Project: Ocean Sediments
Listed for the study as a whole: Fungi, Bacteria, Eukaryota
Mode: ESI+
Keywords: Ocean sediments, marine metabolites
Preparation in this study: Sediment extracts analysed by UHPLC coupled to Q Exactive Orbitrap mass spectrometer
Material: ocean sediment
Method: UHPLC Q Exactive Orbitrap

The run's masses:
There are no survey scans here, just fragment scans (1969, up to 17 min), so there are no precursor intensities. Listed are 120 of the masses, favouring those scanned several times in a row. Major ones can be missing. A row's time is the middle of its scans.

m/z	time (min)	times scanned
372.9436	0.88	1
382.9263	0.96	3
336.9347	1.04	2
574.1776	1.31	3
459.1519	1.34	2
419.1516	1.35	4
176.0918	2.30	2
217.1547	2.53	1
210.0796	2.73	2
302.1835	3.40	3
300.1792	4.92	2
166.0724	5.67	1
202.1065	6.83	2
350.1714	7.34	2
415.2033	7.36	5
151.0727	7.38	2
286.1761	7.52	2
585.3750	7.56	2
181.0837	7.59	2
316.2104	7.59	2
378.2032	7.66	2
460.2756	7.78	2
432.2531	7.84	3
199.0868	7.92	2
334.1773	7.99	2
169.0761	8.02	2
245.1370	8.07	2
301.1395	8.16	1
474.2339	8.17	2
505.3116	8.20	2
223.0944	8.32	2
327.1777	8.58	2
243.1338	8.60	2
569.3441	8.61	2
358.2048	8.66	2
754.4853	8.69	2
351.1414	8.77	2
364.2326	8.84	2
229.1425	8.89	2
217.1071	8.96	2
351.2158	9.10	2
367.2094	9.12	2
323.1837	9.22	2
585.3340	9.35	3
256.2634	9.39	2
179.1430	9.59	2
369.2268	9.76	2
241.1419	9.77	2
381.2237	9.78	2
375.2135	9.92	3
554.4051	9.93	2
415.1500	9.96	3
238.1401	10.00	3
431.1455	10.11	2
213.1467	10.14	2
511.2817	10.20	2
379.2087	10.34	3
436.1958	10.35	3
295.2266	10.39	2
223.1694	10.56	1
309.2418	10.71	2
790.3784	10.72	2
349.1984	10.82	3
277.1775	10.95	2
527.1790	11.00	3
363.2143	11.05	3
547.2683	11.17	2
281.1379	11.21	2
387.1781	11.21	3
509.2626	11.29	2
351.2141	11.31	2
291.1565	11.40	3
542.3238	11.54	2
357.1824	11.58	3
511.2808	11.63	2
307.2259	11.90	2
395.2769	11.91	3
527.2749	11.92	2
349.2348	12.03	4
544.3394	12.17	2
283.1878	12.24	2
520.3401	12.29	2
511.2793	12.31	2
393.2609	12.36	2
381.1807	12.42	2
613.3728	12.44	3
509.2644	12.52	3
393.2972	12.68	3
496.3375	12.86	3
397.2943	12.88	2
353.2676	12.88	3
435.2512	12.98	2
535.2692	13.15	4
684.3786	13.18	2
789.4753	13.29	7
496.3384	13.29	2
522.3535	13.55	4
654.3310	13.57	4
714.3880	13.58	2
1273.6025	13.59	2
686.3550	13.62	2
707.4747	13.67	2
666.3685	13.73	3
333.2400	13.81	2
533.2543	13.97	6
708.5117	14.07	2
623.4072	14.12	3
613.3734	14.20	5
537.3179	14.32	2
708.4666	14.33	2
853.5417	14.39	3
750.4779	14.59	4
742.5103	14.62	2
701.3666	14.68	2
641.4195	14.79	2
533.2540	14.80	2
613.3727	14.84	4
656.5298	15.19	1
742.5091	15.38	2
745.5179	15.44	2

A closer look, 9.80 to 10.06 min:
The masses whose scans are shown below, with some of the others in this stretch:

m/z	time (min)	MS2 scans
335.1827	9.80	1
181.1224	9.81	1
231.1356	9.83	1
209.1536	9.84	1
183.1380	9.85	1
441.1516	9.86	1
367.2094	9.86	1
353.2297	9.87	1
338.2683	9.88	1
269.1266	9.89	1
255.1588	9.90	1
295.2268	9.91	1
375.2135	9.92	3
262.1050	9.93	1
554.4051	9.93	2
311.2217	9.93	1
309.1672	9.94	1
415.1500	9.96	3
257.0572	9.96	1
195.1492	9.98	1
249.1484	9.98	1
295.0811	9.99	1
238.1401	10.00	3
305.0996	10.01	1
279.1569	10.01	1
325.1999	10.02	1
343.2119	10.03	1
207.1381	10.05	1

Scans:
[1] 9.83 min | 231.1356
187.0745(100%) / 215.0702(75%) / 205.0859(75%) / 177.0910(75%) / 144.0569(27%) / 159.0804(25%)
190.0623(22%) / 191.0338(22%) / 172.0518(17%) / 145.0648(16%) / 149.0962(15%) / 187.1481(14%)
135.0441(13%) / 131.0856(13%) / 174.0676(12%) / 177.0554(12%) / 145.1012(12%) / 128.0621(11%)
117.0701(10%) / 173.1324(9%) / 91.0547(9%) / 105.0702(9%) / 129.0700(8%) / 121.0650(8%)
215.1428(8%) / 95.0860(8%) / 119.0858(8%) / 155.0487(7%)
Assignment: Ion formula C13H20NaO2+; adduct and structure open. This ion alone may not settle the call.

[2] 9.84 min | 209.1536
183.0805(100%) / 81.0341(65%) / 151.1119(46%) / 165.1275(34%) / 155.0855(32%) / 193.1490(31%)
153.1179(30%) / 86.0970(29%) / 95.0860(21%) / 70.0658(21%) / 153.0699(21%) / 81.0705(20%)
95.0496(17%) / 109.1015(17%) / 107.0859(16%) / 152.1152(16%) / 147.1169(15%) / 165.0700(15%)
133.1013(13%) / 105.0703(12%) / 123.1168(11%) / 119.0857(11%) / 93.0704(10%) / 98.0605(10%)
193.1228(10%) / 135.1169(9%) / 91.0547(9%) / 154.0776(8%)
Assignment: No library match. No confident formula. By mass alone: 165.1275 C11H17O+, 151.1119 C10H15O+, 147.1169 C11H15+, 135.1169 C10H15+, 133.1013 C10H13+, 123.1168 C9H15+, 119.0857 C9H11+, 109.1015 C8H13+, 107.0859 C8H11+, 105.0703 C8H9+, 95.0860 C7H11+, 95.0496 C6H7O+, 93.0704 C7H9+, 91.0547 C7H7+, 86.0970 C5H12N+, 81.0705 C6H9+, 81.0341 C5H5O+. Commonly read as 86.0970 (leucine or isoleucine immonium), though other structures fit.

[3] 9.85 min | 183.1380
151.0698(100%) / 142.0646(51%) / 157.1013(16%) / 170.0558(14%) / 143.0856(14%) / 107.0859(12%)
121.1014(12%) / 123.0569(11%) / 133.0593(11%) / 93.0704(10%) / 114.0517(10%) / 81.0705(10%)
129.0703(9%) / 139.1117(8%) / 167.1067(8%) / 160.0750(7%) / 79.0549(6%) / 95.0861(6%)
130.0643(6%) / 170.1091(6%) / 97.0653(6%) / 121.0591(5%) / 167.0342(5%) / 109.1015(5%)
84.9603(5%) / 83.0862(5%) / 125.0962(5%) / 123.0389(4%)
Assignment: C11H19O2+; most likely C11H18O2 as [M+H]+. No structure assigned. Much of the strong signal is not assigned to this ion.

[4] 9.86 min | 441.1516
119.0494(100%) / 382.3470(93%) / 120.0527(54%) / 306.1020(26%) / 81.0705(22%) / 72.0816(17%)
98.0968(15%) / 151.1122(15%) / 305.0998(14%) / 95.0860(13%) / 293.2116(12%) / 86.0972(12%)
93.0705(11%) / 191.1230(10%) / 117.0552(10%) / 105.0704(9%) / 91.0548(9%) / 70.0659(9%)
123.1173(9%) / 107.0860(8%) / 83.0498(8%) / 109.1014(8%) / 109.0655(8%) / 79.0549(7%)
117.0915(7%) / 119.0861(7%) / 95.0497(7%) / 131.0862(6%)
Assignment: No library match. No confident formula. By mass alone: 151.1122 C10H15O+, 131.0862 C10H11+, 123.1173 C9H15+, 119.0861 C9H11+, 117.0915 C6H13O2+, 117.0552 C5H9O3+, 109.1014 C8H13+, 109.0655 C7H9O+, 107.0860 C8H11+, 105.0704 C8H9+, 98.0968 C6H12N+, 95.0860 C7H11+, 95.0497 C6H7O+, 93.0705 C7H9+, 91.0548 C7H7+, 83.0498 C5H7O+, 81.0705 C6H9+.

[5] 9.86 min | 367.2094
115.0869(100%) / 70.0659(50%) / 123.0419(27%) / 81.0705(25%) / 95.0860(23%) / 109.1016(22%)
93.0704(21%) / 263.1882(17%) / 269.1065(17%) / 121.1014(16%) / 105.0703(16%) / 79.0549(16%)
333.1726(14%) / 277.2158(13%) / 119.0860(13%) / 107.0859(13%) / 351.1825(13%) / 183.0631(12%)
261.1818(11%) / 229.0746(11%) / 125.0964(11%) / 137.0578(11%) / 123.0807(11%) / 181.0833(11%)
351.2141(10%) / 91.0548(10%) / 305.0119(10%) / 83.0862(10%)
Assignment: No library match. No confident formula. By mass alone: 125.0964 C8H13O+, 123.0807 C8H11O+, 121.1014 C9H13+, 119.0860 C9H11+, 115.0869 C5H11N2O+, 109.1016 C8H13+, 107.0859 C8H11+, 105.0703 C8H9+, 95.0860 C7H11+, 93.0704 C7H9+, 91.0548 C7H7+, 83.0862 C6H11+, 81.0705 C6H9+.

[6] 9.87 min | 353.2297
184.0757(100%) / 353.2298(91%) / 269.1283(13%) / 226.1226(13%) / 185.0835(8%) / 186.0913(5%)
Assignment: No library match. No confident formula.

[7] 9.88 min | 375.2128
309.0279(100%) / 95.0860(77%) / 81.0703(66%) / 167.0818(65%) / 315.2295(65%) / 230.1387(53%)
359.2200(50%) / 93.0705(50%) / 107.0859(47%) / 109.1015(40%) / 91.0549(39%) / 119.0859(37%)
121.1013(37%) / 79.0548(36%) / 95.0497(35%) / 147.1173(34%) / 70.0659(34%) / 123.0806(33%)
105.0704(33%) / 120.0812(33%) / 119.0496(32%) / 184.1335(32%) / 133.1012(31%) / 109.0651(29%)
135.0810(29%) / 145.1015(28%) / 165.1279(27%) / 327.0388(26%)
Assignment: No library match. No confident formula. By mass alone: 167.0818 C8H11N2O2+, 165.1279 C11H17O+, 147.1173 C11H15+, 145.1015 C11H13+, 135.0810 C9H11O+, 133.1012 C10H13+, 123.0806 C8H11O+, 121.1013 C9H13+, 120.0812 C8H10N+, 119.0859 C9H11+, 109.1015 C8H13+, 109.0651 C7H9O+, 107.0859 C8H11+, 105.0704 C8H9+, 95.0860 C7H11+, 95.0497 C6H7O+, 93.0705 C7H9+, 91.0549 C7H7+, 81.0703 C6H9+, 79.0548 C6H7+. Commonly read as 120.0812 (phenylalanine immonium), 91.0549 (benzyl or tropylium), though other structures fit.

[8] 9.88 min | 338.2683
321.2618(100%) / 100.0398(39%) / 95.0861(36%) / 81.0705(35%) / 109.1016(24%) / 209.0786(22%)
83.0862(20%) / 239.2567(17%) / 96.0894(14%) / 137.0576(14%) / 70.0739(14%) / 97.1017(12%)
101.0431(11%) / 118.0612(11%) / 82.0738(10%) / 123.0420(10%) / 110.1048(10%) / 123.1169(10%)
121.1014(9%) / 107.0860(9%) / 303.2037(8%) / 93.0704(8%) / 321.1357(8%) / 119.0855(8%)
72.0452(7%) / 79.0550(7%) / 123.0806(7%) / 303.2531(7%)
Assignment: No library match. No confident formula. By mass alone: 123.1169 C9H15+, 123.0806 C8H11O+, 121.1014 C9H13+, 119.0855 C9H11+, 109.1016 C8H13+, 107.0860 C8H11+, 100.0398 C4H6NO2+, 97.1017 C7H13+, 95.0861 C7H11+, 93.0704 C7H9+, 83.0862 C6H11+, 81.0705 C6H9+.

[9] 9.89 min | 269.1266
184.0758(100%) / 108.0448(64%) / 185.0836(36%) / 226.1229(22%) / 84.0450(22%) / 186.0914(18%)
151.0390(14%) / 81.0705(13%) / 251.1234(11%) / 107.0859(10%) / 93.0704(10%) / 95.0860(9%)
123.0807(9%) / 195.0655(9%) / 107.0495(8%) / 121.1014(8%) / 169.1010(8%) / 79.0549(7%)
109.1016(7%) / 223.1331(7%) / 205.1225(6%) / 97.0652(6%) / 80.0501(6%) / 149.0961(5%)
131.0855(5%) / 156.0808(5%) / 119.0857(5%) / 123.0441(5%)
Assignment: Reads as calcium adduct ion (CaC10H24NO3Na+). Confidence 0.53.

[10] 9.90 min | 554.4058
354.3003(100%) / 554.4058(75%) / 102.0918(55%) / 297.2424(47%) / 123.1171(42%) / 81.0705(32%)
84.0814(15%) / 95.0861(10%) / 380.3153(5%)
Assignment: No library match. Tentative formulas, best first: C31H56NO7+, score 0.72. If C31H56NO7+: peaks explained: 354.3003 C21H40NO3+, 297.2424 C18H33O3+, 123.1171 C9H15+, 102.0918 C5H12NO+, 95.0861 C7H11+, 84.0814 C5H10N+, 81.0705 C6H9+.

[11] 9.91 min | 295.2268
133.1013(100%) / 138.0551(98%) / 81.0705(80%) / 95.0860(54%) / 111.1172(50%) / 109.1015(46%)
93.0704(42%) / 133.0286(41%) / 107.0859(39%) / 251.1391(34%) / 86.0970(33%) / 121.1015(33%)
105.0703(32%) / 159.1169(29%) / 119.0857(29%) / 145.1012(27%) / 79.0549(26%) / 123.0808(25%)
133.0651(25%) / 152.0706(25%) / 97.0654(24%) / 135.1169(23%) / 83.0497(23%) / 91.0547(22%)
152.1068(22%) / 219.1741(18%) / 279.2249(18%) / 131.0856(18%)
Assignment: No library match. No confident formula. By mass alone: 135.1169 C10H15+, 133.1013 C10H13+, 123.0808 C8H11O+, 121.1015 C9H13+, 119.0857 C9H11+, 111.1172 C8H15+, 109.1015 C8H13+, 107.0859 C8H11+, 105.0703 C8H9+, 97.0654 C6H9O+, 95.0860 C7H11+, 93.0704 C7H9+, 91.0547 C7H7+, 86.0970 C5H12N+, 83.0497 C5H7O+, 81.0705 C6H9+, 79.0549 C6H7+. Commonly read as 91.0547 (benzyl or tropylium), 86.0970 (leucine or isoleucine immonium), though other structures fit.

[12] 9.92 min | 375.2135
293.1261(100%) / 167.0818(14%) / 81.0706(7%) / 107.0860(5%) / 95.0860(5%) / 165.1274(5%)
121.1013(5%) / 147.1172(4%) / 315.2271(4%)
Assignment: Ion formula probably C20H32NaO5+. A better scan would help confirm this. Much of the strong signal is not assigned to this ion.

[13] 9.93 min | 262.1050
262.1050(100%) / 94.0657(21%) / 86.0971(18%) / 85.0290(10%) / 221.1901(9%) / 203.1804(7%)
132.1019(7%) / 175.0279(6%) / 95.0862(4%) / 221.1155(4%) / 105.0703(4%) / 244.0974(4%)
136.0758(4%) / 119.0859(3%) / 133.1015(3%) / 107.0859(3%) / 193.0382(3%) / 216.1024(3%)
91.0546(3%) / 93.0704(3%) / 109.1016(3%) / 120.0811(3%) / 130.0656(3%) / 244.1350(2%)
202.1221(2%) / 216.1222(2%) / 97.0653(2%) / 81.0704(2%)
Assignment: Ion formula probably C12H17NNaO4+. This ion alone may not settle the call. Confidence 0.50.
Assigned peaks: m/z 81.0704 C6H9+ (C6H8NNaO4 lost); m/z 85.0290 C4H5O2+ (C8H12NNaO2 lost); m/z 86.0971 C5H12N+ (C7H5NaO4 lost); m/z 91.0546 C7H7+ (C5H10NNaO4 lost); m/z 93.0704 C7H9+ (C5H8NNaO4 lost); m/z 94.0657 C6H8N+ (C6H9NaO4 lost); m/z 95.0862 C7H11+ (C5H6NNaO4 lost); m/z 97.0653 C6H9O+ (C6H8NNaO3 lost); m/z 105.0703 C8H9+ (C4H8NNaO4 lost); m/z 107.0859 C8H11+ (C4H6NNaO4 lost); m/z 109.1016 C8H13+ (C4H4NNaO4 lost); m/z 119.0859 C9H11+ (C3H6NNaO4 lost); m/z 120.0811 C8H10N+ (C4H7NaO4 lost); m/z 130.0656 C9H8N+; m/z 132.1019 C6H14NO2+ (C6H3NaO2 lost); m/z 133.1015 C10H13+ (C2H4NNaO4 lost); m/z 136.0758 C8H10NO+ (C4H7NaO3 lost); m/z 262.1050 C12H17NNaO4+ (precursor)

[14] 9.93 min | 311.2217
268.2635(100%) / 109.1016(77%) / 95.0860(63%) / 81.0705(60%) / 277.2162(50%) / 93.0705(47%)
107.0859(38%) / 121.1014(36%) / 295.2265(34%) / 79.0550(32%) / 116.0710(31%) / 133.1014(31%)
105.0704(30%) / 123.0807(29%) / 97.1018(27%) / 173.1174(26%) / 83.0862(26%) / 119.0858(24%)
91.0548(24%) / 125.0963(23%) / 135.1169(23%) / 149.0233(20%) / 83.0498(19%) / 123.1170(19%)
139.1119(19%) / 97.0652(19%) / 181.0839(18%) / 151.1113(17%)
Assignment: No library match. No confident formula. By mass alone: 173.1174 C9H17O3+, 139.1119 C9H15O+, 135.1169 C10H15+, 133.1014 C10H13+, 125.0963 C8H13O+, 123.1170 C9H15+, 123.0807 C8H11O+, 121.1014 C9H13+, 119.0858 C9H11+, 109.1016 C8H13+, 107.0859 C8H11+, 105.0704 C8H9+, 97.1018 C7H13+, 97.0652 C6H9O+, 95.0860 C7H11+, 93.0705 C7H9+, 91.0548 C7H7+, 83.0862 C6H11+, 83.0498 C5H7O+, 81.0705 C6H9+. Commonly read as 91.0548 (benzyl or tropylium), though other structures fit.

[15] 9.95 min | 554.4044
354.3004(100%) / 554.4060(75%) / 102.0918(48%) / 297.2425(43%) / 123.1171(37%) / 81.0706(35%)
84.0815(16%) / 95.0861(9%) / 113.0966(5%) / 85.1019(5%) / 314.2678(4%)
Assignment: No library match. Tentative formulas, best first: C31H56NO7+, score 0.57. If C31H56NO7+: assigned product ions: 354.3004 C21H40NO3+, 297.2425 C18H33O3+, 123.1171 C9H15+, 113.0966 C7H13O+, 102.0918 C5H12NO+, 95.0861 C7H11+, 85.1019 C6H13+, 84.0815 C5H10N+, 81.0706 C6H9+.

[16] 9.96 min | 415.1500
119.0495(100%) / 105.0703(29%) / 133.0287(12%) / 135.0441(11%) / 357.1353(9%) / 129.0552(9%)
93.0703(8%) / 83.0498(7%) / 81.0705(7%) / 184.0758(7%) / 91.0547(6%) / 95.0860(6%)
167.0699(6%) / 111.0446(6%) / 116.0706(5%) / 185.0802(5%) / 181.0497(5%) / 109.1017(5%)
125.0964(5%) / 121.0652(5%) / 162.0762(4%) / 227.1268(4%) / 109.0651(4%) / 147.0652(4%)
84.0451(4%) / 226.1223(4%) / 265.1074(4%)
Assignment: C21H23N2O7+; most likely C21H22N2O7 as [M+H]+. No structure assigned. A better scan would help confirm this. Confidence 0.88.
Chance of each structure for C21H22N2O7 [M+H]+: Speradine C, CN1C(=O)C23OC(=O)C45OC(C)(O)C(O)C(=O)N4C(C)(C)C(Cc4cccc1c42)C35 (14%); Penicamedine A, CC(=O)C1(O)C(=O)N2C(C)(C)C3Cc4cccc5c4C4(OC1(O)C2(O)C34)C(=O)N5C (12%); not listed (74%)
Assigned peaks: m/z 81.0705 C6H9+; m/z 83.0498 C5H7O+; m/z 84.0451 C4H6NO+; m/z 91.0547 C7H7+; m/z 93.0703 C7H9+; m/z 95.0860 C7H11+; m/z 105.0703 C8H9+; m/z 109.0651 C7H9O+; m/z 109.1017 C8H13+; m/z 111.0446 C6H7O2+; m/z 116.0706 C5H10NO2+; m/z 119.0495 C8H7O+; m/z 121.0652 C8H9O+; m/z 125.0964 C8H13O+; m/z 129.0552 C6H9O3+; m/z 133.0287 C8H5O2+; m/z 135.0441 C8H7O2+; m/z 147.0652 C6H11O4+; m/z 162.0762 C6H12NO4+; m/z 167.0699 C9H11O3+; m/z 181.0497 C9H9O4+; m/z 184.0758 C12H10NO+; m/z 226.1223 C15H16NO+ (C6H7NO6 lost); m/z 265.1074 C14H17O5+ (C7H6N2O2 lost)

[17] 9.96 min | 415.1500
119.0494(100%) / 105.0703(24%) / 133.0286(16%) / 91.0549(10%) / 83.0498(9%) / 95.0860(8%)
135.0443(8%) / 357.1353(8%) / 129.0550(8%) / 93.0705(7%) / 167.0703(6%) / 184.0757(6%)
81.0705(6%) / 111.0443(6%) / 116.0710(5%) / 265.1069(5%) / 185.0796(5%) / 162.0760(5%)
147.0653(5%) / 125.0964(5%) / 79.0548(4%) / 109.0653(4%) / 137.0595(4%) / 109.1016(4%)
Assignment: C21H23N2O7+; most likely C21H22N2O7 as [M+H]+. No structure assigned. A better scan would help confirm this. Confidence 0.88.
Chance of each structure for C21H22N2O7 [M+H]+: Speradine C, CN1C(=O)C23OC(=O)C45OC(C)(O)C(O)C(=O)N4C(C)(C)C(Cc4cccc1c42)C35 (14%); Penicamedine A, CC(=O)C1(O)C(=O)N2C(C)(C)C3Cc4cccc5c4C4(OC1(O)C2(O)C34)C(=O)N5C (12%); not listed (74%)
Assigned peaks: m/z 79.0548 C6H7+; m/z 81.0705 C6H9+; m/z 83.0498 C5H7O+; m/z 91.0549 C7H7+; m/z 93.0705 C7H9+; m/z 95.0860 C7H11+; m/z 105.0703 C8H9+; m/z 109.0653 C7H9O+; m/z 109.1016 C8H13+; m/z 111.0443 C6H7O2+; m/z 116.0710 C5H10NO2+; m/z 119.0494 C8H7O+; m/z 125.0964 C8H13O+; m/z 129.0550 C6H9O3+; m/z 133.0286 C8H5O2+; m/z 135.0443 C8H7O2+; m/z 137.0595 C8H9O2+; m/z 147.0653 C6H11O4+; m/z 162.0760 C6H12NO4+; m/z 167.0703 C9H11O3+; m/z 184.0757 C12H10NO+; m/z 265.1069 C14H17O5+ (C7H6N2O2 lost)

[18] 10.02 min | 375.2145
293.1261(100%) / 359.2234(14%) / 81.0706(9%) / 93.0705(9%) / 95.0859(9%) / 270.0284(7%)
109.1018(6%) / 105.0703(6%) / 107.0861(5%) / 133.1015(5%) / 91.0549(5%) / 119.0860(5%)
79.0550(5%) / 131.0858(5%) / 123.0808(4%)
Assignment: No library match. No confident formula. By mass alone: 133.1015 C10H13+, 119.0860 C9H11+, 109.1018 C8H13+, 107.0861 C8H11+, 105.0703 C8H9+, 95.0859 C7H11+, 93.0705 C7H9+, 91.0549 C7H7+.

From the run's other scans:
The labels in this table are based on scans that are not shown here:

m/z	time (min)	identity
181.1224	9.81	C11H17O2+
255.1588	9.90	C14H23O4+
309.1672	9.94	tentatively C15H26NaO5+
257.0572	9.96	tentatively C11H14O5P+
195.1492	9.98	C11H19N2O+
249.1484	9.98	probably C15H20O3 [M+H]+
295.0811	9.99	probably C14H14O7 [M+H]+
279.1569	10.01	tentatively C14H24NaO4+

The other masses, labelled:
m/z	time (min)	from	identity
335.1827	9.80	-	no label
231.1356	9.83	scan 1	probably C13H20NaO2+
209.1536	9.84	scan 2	no label
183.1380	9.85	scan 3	probably C11H18O2 [M+H]+ (the spectrum may be mixed)
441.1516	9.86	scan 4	no label
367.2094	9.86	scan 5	no label
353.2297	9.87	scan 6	no label
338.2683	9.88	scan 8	no label
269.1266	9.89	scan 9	probably a calcium adduct ion
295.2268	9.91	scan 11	no label
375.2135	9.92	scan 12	tentatively C20H32NaO5+ (the spectrum may be mixed)
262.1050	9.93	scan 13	tentatively C12H17NNaO4+
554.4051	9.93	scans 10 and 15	no label
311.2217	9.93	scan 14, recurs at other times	no label (perhaps background, or a peak's tail)
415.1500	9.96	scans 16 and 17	probably C21H22N2O7 [M+H]+
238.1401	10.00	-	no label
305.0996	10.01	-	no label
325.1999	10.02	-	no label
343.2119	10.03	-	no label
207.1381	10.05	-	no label